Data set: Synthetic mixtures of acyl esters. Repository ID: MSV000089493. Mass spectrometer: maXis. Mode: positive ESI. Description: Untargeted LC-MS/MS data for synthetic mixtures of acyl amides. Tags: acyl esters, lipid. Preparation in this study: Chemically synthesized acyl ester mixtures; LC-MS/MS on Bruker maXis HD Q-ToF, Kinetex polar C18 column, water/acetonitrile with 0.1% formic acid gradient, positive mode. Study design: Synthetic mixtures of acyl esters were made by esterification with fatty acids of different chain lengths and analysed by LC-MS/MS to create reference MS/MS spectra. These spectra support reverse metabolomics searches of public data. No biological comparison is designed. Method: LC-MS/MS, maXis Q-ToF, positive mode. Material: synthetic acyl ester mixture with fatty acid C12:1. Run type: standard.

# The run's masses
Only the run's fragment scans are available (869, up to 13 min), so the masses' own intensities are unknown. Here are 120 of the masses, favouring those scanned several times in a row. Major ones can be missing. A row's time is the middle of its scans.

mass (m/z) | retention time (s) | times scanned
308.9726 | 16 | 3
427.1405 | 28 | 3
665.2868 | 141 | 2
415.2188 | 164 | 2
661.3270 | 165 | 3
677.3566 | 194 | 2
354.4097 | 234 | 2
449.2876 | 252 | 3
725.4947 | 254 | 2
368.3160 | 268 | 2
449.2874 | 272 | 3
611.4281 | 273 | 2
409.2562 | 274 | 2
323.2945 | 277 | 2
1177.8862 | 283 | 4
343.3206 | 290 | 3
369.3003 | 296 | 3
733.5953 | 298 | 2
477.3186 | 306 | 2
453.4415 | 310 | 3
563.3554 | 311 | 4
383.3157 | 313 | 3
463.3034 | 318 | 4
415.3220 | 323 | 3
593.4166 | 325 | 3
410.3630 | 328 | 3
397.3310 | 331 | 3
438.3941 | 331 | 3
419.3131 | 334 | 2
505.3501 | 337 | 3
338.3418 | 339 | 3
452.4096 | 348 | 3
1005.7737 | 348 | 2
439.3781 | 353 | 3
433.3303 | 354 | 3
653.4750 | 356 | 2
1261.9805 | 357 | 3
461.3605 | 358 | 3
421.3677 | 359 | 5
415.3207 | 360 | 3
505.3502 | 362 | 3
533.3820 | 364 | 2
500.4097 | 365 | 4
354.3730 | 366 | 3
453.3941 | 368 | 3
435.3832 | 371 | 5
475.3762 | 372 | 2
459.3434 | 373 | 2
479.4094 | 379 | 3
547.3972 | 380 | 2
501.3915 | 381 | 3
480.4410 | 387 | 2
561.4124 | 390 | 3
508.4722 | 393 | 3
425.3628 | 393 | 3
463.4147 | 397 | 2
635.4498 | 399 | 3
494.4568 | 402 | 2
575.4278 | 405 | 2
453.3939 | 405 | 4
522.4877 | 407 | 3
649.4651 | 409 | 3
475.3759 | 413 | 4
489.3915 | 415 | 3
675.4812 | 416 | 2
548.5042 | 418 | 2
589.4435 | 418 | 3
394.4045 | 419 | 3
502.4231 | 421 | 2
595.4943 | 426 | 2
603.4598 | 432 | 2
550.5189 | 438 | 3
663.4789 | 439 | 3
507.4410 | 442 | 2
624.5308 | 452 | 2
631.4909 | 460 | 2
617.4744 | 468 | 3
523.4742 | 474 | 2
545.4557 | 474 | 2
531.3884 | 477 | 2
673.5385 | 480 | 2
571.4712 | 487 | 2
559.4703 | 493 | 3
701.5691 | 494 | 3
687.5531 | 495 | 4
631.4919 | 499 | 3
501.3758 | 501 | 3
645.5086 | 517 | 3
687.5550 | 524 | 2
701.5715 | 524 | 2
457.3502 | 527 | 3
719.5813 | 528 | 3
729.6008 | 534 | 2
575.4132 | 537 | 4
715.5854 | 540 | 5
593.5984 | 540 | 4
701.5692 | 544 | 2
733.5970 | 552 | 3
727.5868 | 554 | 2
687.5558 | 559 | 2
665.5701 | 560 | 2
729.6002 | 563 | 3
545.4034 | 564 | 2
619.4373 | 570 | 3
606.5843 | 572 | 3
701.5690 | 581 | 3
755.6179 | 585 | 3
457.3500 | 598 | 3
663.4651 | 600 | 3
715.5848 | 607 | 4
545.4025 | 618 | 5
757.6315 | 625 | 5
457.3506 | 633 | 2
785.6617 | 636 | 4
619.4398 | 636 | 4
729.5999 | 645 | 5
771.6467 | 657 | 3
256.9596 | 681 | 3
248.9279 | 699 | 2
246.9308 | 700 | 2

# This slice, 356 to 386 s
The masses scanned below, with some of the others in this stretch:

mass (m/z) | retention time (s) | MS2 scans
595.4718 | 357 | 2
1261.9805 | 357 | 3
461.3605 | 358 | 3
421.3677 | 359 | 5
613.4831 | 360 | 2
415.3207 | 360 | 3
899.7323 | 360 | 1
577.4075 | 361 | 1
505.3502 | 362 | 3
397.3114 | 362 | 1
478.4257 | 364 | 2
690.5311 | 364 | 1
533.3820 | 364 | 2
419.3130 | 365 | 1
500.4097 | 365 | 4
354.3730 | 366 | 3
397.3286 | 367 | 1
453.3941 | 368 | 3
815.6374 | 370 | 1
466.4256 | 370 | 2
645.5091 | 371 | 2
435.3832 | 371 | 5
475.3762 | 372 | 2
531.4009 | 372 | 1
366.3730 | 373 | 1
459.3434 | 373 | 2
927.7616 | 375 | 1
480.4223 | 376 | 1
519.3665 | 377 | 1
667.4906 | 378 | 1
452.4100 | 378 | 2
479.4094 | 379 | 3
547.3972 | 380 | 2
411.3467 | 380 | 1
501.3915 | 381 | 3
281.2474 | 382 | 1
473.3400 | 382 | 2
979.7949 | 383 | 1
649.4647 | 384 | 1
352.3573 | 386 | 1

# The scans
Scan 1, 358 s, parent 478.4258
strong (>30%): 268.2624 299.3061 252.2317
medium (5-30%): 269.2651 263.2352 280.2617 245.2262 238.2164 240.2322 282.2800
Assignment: Best ion formula, uncertain: C30H56NO3+.
Possible structures for C30H52O3 [M+NH4]+ (probability): Protopanaxadiol, CC(C)=CCCC(C)(O)C1CCC2(C)C1C(O)CC1C3(C)CCC(O)C(C)(C)C3CCC12C, p=13%; Panaxadiol, CC1(C)CCCC(C)(C2CCC3(C)C2C(O)CC2C4(C)CCC(O)C(C)(C)C4CCC23C)O1, p=7%; not listed, p=80%

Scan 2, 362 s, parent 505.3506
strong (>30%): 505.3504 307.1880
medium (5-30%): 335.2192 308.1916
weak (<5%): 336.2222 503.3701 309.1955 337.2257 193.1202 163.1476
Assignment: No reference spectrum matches. Tentative formulas, best first: C30H49O6+, score 0.10.

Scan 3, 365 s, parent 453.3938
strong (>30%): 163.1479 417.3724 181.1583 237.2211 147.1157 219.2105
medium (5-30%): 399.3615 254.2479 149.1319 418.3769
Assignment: Level 3: related to *OCCCCCCCCCCCCCCC(=O)O with * = one 12:1 acyl chain, with +CH2 (+14.0157 Da). 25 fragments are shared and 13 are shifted. Likely C28H52O4, observed as [M+H]+. Most simply one more CH2 (methylated form or homolog), position undetermined.

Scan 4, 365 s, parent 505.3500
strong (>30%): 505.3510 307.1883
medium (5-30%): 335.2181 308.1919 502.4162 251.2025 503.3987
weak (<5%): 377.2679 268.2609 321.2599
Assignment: Best ion formula, uncertain: C28H50NaO6+.

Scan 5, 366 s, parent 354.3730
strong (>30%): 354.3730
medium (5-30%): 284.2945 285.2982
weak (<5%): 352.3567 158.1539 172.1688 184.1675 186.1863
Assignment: C23H48NO+; most likely C23H47NO as [M+H]+. No structure assigned.

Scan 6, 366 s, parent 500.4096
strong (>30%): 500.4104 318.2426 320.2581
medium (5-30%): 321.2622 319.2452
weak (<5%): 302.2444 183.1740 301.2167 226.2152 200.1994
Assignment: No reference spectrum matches. Tentative formulas, best first: C32H54NO3+, score 0.78.

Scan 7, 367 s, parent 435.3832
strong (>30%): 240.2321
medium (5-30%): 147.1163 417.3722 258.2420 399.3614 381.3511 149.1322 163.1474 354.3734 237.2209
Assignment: Comes out with scan 3, and the two masses fit one molecule, C28H52O4, as [M+H]+ there and [M+H-H2O]+ here. So this ion is probably C28H51O3+.

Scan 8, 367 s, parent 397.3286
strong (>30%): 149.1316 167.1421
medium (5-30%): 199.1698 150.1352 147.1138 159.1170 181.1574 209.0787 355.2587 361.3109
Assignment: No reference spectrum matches. No formula scored well. By mass alone: 149.1316 C11H17+.

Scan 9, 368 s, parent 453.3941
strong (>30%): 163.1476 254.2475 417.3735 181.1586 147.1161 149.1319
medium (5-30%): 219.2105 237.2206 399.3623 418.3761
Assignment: C28H53O4+; most likely C28H52O4 as [M+H]+. No structure assigned.
Possible structures for C28H52O4 [M+H]+ (probability): C=CCCCCCCCCCC(=O)OC(CCCCCCCCCCCCC)CC(=O)O (in silico), p=6%; C=CCCCCCCCCCC(=O)OC(CCCCCCCCCCCCCC)C(=O)O (in silico), p=4%; not listed, p=90%

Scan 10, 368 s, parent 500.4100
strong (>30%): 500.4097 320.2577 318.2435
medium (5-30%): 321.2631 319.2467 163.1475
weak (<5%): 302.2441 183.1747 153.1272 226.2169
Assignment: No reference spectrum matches. No formula scored well. By mass alone: 163.1475 C12H19+, 153.1272 C10H17O+.

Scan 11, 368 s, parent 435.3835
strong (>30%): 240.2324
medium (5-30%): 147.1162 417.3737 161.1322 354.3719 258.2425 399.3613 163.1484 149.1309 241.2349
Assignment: Comes out with scan 3, and together they fit one molecule, C28H52O4, as [M+H]+ there and [M+H-H2O]+ here. So this ion is probably C28H51O3+.

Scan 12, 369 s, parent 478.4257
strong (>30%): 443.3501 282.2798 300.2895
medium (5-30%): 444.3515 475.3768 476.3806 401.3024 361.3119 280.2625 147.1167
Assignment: Best ion formula, uncertain: C30H56NO3+. Much of the strong signal is not assigned to this ion.

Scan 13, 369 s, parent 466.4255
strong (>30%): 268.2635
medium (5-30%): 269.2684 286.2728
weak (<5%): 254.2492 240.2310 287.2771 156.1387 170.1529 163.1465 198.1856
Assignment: C29H56NO3+; most likely C29H55NO3 as [M+H]+. No structure assigned. This scan alone may not settle the call.

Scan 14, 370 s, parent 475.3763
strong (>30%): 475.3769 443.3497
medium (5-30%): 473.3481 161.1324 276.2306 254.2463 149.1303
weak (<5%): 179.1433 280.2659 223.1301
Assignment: Comes out with scan 3, and together they fit one molecule, C28H52O4, as [M+H]+ there and [M+Na]+ here. So this ion is probably C28H52NaO4+.

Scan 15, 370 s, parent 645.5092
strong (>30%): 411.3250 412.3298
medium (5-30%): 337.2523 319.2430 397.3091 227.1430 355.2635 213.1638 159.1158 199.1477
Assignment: Likely CCCCCCC=CCCCCCCCC(=O)OC1CCC2(C)C(C1)CC(O)C1C2CC(O)C2(C)C(C(C)CCC(=O)O)CCC12 or a close isomer (C40H68O6, [M+H]+). Likely class: Steroids and steroid derivatives.
Possible structures for C40H68O6 [M+H]+ (probability): CCCCCCC=CCCCCCCCC(=O)OC1CCC2(C)C(C1)CC(O)C1C2CC(O)C2(C)C(C(C)CCC(=O)O)CCC12, p=9%; C=CCCCCCCCCCC(=O)OC1CCC2(C)C(C1)CC(O)C1C2CC(O)C2(C)C(C(C)CCC(=O)OC(C)(C)C)CCC12 (in silico), p=3%; not listed, p=88%

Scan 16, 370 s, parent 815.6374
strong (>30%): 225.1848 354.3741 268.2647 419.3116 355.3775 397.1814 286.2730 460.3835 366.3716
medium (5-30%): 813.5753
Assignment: Best ion formula, uncertain: C48H88NaO8+. This ion alone may not settle the call.

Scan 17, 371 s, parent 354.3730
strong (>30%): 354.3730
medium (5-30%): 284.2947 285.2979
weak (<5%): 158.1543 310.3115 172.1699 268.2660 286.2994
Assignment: C23H48NO+; most likely C23H47NO as [M+H]+. No structure assigned. This scan alone may not settle the call.
Possible structures for C23H47NO [M+H]+ (probability): N,N-dimethylhenicosanamide, CCCCCCCCCCCCCCCCCCCCC(=O)N(C)C, p=10%; N-propan-2-ylicosanamide, CCCCCCCCCCCCCCCCCCCC(=O)NC(C)C, p=3%; not listed, p=87%

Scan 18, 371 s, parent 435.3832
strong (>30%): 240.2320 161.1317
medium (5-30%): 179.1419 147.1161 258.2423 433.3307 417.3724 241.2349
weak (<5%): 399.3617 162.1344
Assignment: Elutes with scan 3, and the two masses fit one molecule, C28H52O4, as [M+H]+ there and [M+H-H2O]+ here. That would make the ion C28H51O3+.

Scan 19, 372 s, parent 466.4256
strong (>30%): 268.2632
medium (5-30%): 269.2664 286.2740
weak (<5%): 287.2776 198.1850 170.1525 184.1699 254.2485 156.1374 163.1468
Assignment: Best ion formula, uncertain: C29H56NO3+. This scan alone may not settle the call.

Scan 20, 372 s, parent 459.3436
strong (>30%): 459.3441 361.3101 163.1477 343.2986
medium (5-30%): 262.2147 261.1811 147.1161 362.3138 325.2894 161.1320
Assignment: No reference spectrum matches. No formula scored well. By mass alone: 163.1477 C12H19+, 161.1320 C12H17+, 147.1161 C11H15+.

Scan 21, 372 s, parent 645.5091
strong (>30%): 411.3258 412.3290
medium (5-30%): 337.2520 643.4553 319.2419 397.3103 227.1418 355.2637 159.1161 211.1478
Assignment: Likely CCCCCCC=CCCCCCCCC(=O)OC1CCC2(C)C(C1)CC(O)C1C2CC(O)C2(C)C(C(C)CCC(=O)O)CCC12 or a close isomer (C40H68O6, [M+H]+). Likely class: Steroids and steroid derivatives.
Possible structures for C40H68O6 [M+H]+ (probability): CCCCCCC=CCCCCCCCC(=O)OC1CCC2(C)C(C1)CC(O)C1C2CC(O)C2(C)C(C(C)CCC(=O)O)CCC12, p=9%; C=CCCCCCCCCCC(=O)OC1CCC2(C)C(C1)CC(O)C1C2CC(O)C2(C)C(C(C)CCC(=O)OC(C)(C)C)CCC12 (in silico), p=3%; not listed, p=88%

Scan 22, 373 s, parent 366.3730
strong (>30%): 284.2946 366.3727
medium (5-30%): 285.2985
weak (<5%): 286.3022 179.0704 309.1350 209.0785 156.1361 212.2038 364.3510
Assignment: Likely N-cyclohexyloctadecanamide, CCCCCCCCCCCCCCCCCC(=O)NC1CCCCC1 or a close isomer (C24H47NO, [M+H]+). This scan alone may not settle the call.

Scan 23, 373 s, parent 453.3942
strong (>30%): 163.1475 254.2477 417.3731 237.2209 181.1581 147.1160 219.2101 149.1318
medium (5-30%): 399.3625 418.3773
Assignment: C28H53O4+; most likely C28H52O4 as [M+H]+. No structure assigned. Likely class: Fatty Acyls.
Possible structures for C28H52O4 [M+H]+ (probability): C=CCCCCCCCCCC(=O)OC(CCCCCCCCCCCCC)CC(=O)O (in silico), p=6%; C=CCCCCCCCCCC(=O)OC(CCCCCCCCCCCCCC)C(=O)O (in silico), p=4%; not listed, p=90%

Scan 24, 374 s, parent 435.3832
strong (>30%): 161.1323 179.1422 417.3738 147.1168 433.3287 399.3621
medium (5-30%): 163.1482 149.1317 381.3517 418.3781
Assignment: Comes out with scan 3, and together they fit one molecule, C28H52O4, as [M+H]+ there and [M+H-H2O]+ here. The ion is then C28H51O3+.

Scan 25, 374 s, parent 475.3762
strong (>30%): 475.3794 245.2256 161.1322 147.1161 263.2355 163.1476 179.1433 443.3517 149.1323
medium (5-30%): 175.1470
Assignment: Comes out with scan 3, and together they fit one molecule, C28H52O4, as [M+H]+ there and [M+Na]+ here. Without that clue: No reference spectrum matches. Tentative formulas, best first: C30H51O4+, score 0.31. By mass alone: 163.1476 C12H19+, 161.1322 C12H17+, 149.1323 C11H17+, 147.1161 C11H15+.

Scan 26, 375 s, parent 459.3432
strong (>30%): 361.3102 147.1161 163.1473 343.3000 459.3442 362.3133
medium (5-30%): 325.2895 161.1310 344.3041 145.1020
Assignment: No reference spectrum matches. No formula scored well. By mass alone: 163.1473 C12H19+, 147.1161 C11H15+.

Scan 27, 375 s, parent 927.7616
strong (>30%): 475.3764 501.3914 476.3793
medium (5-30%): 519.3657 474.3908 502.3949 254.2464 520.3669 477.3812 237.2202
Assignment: C56H104NaO8+; most likely C28H52O4 as [2M+Na]+. No structure assigned. This ion alone may not settle the call.

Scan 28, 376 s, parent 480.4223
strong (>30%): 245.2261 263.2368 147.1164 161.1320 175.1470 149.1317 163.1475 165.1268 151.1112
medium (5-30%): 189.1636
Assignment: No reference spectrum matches. No formula scored well. By mass alone: 165.1268 C11H17O+, 163.1475 C12H19+, 161.1320 C12H17+, 149.1317 C11H17+, 147.1164 C11H15+.

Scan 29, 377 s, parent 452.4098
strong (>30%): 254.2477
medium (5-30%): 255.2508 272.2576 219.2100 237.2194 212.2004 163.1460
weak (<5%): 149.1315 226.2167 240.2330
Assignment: Best ion formula, uncertain: C28H54NO3+.

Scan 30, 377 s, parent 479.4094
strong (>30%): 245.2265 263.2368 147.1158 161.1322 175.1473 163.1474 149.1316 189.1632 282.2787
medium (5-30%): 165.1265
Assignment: Likely 3-hydroxy lauric acid-C18:2, CCCCCC=CCC=CCCCCCCCC(=O)OC(CCCCCCCCC)CC(=O)O or a close isomer (C30H54O4, [M+H]+).

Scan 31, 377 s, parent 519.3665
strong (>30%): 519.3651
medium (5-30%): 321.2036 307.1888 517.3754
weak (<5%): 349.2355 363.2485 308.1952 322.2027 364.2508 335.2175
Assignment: C29H52NaO6+; most likely C29H52O6 as [M+Na]+. No structure assigned. This scan alone may not settle the call.

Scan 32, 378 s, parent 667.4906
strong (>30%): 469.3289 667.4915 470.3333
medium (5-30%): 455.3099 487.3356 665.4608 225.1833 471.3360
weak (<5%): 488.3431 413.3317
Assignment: Best ion formula, uncertain: C40H68NaO6+.

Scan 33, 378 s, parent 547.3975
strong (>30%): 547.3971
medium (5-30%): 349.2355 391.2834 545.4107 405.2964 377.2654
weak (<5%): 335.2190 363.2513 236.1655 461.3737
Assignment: Best ion formula, uncertain: C31H56NaO6+. This ion alone may not settle the call.

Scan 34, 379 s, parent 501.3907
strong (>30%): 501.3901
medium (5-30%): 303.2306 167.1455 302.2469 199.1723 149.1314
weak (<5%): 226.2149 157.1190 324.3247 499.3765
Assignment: Comes out with scan 30, and the two masses fit one molecule, C30H54O4, as [M+H]+ there and [M+Na]+ here. The ion is then C30H54NaO4+.

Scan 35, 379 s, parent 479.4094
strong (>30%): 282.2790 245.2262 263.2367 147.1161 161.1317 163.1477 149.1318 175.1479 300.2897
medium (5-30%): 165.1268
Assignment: Ion formula C30H55O4+; adduct and structure open.

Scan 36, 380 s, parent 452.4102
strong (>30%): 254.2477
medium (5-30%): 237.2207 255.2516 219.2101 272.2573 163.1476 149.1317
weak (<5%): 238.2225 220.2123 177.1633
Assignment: Best ion formula, uncertain: C28H54NO3+.

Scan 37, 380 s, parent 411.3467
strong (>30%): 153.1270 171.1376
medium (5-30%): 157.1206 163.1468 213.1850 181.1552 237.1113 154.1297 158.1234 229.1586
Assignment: Likely the lipid FA 15:1 ester of 3-hydroxydecanoic acid (C25H46O4, [M+H]+).

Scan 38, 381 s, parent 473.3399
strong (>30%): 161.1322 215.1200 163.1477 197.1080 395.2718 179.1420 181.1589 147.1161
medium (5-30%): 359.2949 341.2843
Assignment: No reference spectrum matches. No formula scored well. By mass alone: 163.1477 C12H19+, 161.1322 C12H17+, 147.1161 C11H15+.

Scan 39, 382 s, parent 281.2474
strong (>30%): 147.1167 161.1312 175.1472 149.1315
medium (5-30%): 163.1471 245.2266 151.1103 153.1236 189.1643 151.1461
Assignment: Best ion formula, uncertain: C18H33O2+. Possibly formed in the source.

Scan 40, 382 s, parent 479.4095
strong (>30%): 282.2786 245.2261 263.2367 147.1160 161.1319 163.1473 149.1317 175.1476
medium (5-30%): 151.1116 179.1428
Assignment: Ion formula C30H55O4+; adduct and structure open.

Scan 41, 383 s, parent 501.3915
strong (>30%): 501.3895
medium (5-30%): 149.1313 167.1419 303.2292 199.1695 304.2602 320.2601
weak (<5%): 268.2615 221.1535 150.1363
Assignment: Elutes with scan 30, and together they fit one molecule, C30H54O4, as [M+H]+ there and [M+Na]+ here. Without that clue: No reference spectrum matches. No formula scored well. By mass alone: 149.1313 C11H17+.

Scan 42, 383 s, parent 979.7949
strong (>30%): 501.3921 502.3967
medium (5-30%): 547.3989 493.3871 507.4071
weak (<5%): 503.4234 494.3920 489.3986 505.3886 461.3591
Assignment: Elutes with scan 30, and together they fit one molecule, C30H54O4, as [M+H]+ there and [2M+Na]+ here. So this ion is probably C60H108NaO8+.

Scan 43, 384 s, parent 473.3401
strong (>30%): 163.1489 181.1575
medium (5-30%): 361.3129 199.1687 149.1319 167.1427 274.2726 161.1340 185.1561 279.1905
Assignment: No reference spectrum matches. No formula scored well. By mass alone: 167.1427 C11H19O+, 149.1319 C11H17+.

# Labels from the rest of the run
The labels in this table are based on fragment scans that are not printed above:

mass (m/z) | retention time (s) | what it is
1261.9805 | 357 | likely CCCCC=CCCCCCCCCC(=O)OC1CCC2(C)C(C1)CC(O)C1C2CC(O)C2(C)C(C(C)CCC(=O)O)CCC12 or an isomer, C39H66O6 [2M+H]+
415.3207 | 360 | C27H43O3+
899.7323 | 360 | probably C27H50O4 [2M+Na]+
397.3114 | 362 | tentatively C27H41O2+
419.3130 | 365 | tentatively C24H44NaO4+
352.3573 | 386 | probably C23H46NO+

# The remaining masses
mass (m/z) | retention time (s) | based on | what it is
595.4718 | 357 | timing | probably [M+H-2H2O]+ of the molecule that gives 1261.9805 (C39H66O6)
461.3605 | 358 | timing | probably [M+Na]+ of the molecule that gives 899.7323 (C27H50O4)
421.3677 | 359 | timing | probably [M+H-H2O]+ of the molecule that gives 899.7323 (C27H50O4)
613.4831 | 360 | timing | probably [M+H-H2O]+ of the molecule that gives 1261.9805 (C39H66O6)
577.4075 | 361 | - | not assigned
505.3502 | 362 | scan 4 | tentatively C28H50NaO6+
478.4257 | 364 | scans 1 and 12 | tentatively C30H56NO3+
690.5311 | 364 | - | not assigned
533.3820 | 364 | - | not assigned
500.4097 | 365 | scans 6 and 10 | not assigned
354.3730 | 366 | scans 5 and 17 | probably C23H47NO [M+H]+
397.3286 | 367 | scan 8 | not assigned
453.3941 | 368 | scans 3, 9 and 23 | probably C28H52O4 [M+H]+
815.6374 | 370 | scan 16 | tentatively C48H88NaO8+
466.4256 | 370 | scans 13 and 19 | probably C29H55NO3 [M+H]+
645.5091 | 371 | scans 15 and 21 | likely CCCCCCC=CCCCCCCCC(=O)OC1CCC2(C)C(C1)CC(O)C1C2CC(O)C2(C)C(C(C)CCC(=O)O)CCC12 or an isomer, C40H68O6 [M+H]+
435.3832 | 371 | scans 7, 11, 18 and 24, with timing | probably [M+H-H2O]+ of the molecule that gives 453.3941 (C28H52O4)
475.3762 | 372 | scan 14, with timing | probably [M+Na]+ of the molecule that gives 453.3941 (C28H52O4)
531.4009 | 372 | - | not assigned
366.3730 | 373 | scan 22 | likely N-cyclohexyloctadecanamide or an isomer, C24H47NO [M+H]+, usually a lab contaminant
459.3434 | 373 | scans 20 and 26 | not assigned
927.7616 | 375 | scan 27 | probably C28H52O4 [2M+Na]+
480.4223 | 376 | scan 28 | not assigned
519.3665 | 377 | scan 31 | probably C29H52O6 [M+Na]+
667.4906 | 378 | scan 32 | tentatively C40H68NaO6+
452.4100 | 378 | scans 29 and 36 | tentatively C28H54NO3+
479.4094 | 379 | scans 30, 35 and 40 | likely 3-hydroxy lauric acid-C18:2 or an isomer, C30H54O4 [M+H]+
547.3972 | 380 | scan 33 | tentatively C31H56NaO6+
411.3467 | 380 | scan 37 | likely FA 15:1 ester of 3-hydroxydecanoic acid, C25H46O4 [M+H]+
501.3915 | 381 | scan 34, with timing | probably [M+Na]+ of the molecule that gives 479.4094 (likely 3-hydroxy lauric acid-C18:2 or an isomer)
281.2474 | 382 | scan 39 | tentatively C18H33O2+
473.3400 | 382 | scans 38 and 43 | not assigned
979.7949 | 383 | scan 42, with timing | probably [2M+Na]+ of the molecule that gives 479.4094 (likely 3-hydroxy lauric acid-C18:2 or an isomer)
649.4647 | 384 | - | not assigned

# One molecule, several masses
- At 357 s, 3 masses probably come from one molecule, likely CCCCC=CCCCCCCCCC(=O)OC1CCC2(C)C(C1)CC(O)C1C2CC(O)C2(C)C(C(C)CCC(=O)O)CCC12 or an isomer (C39H66O6): 1261.9805 [2M+H]+, 613.4831 [M+H-H2O]+ and 595.4718 [M+H-2H2O]+.
- At 360 s, 3 masses probably come from one molecule, C27H50O4: 899.7323 [2M+Na]+, 461.3605 [M+Na]+ and 421.3677 [M+H-H2O]+.
- At 368 s, 3 masses probably come from one molecule, C28H52O4: 453.3941 [M+H]+, 475.3762 [M+Na]+ and 435.3832 [M+H-H2O]+.
- At 379 s, 3 masses probably come from one molecule, likely 3-hydroxy lauric acid-C18:2 or an isomer (C30H54O4): 479.4094 [M+H]+, 501.3915 [M+Na]+ and 979.7949 [2M+Na]+.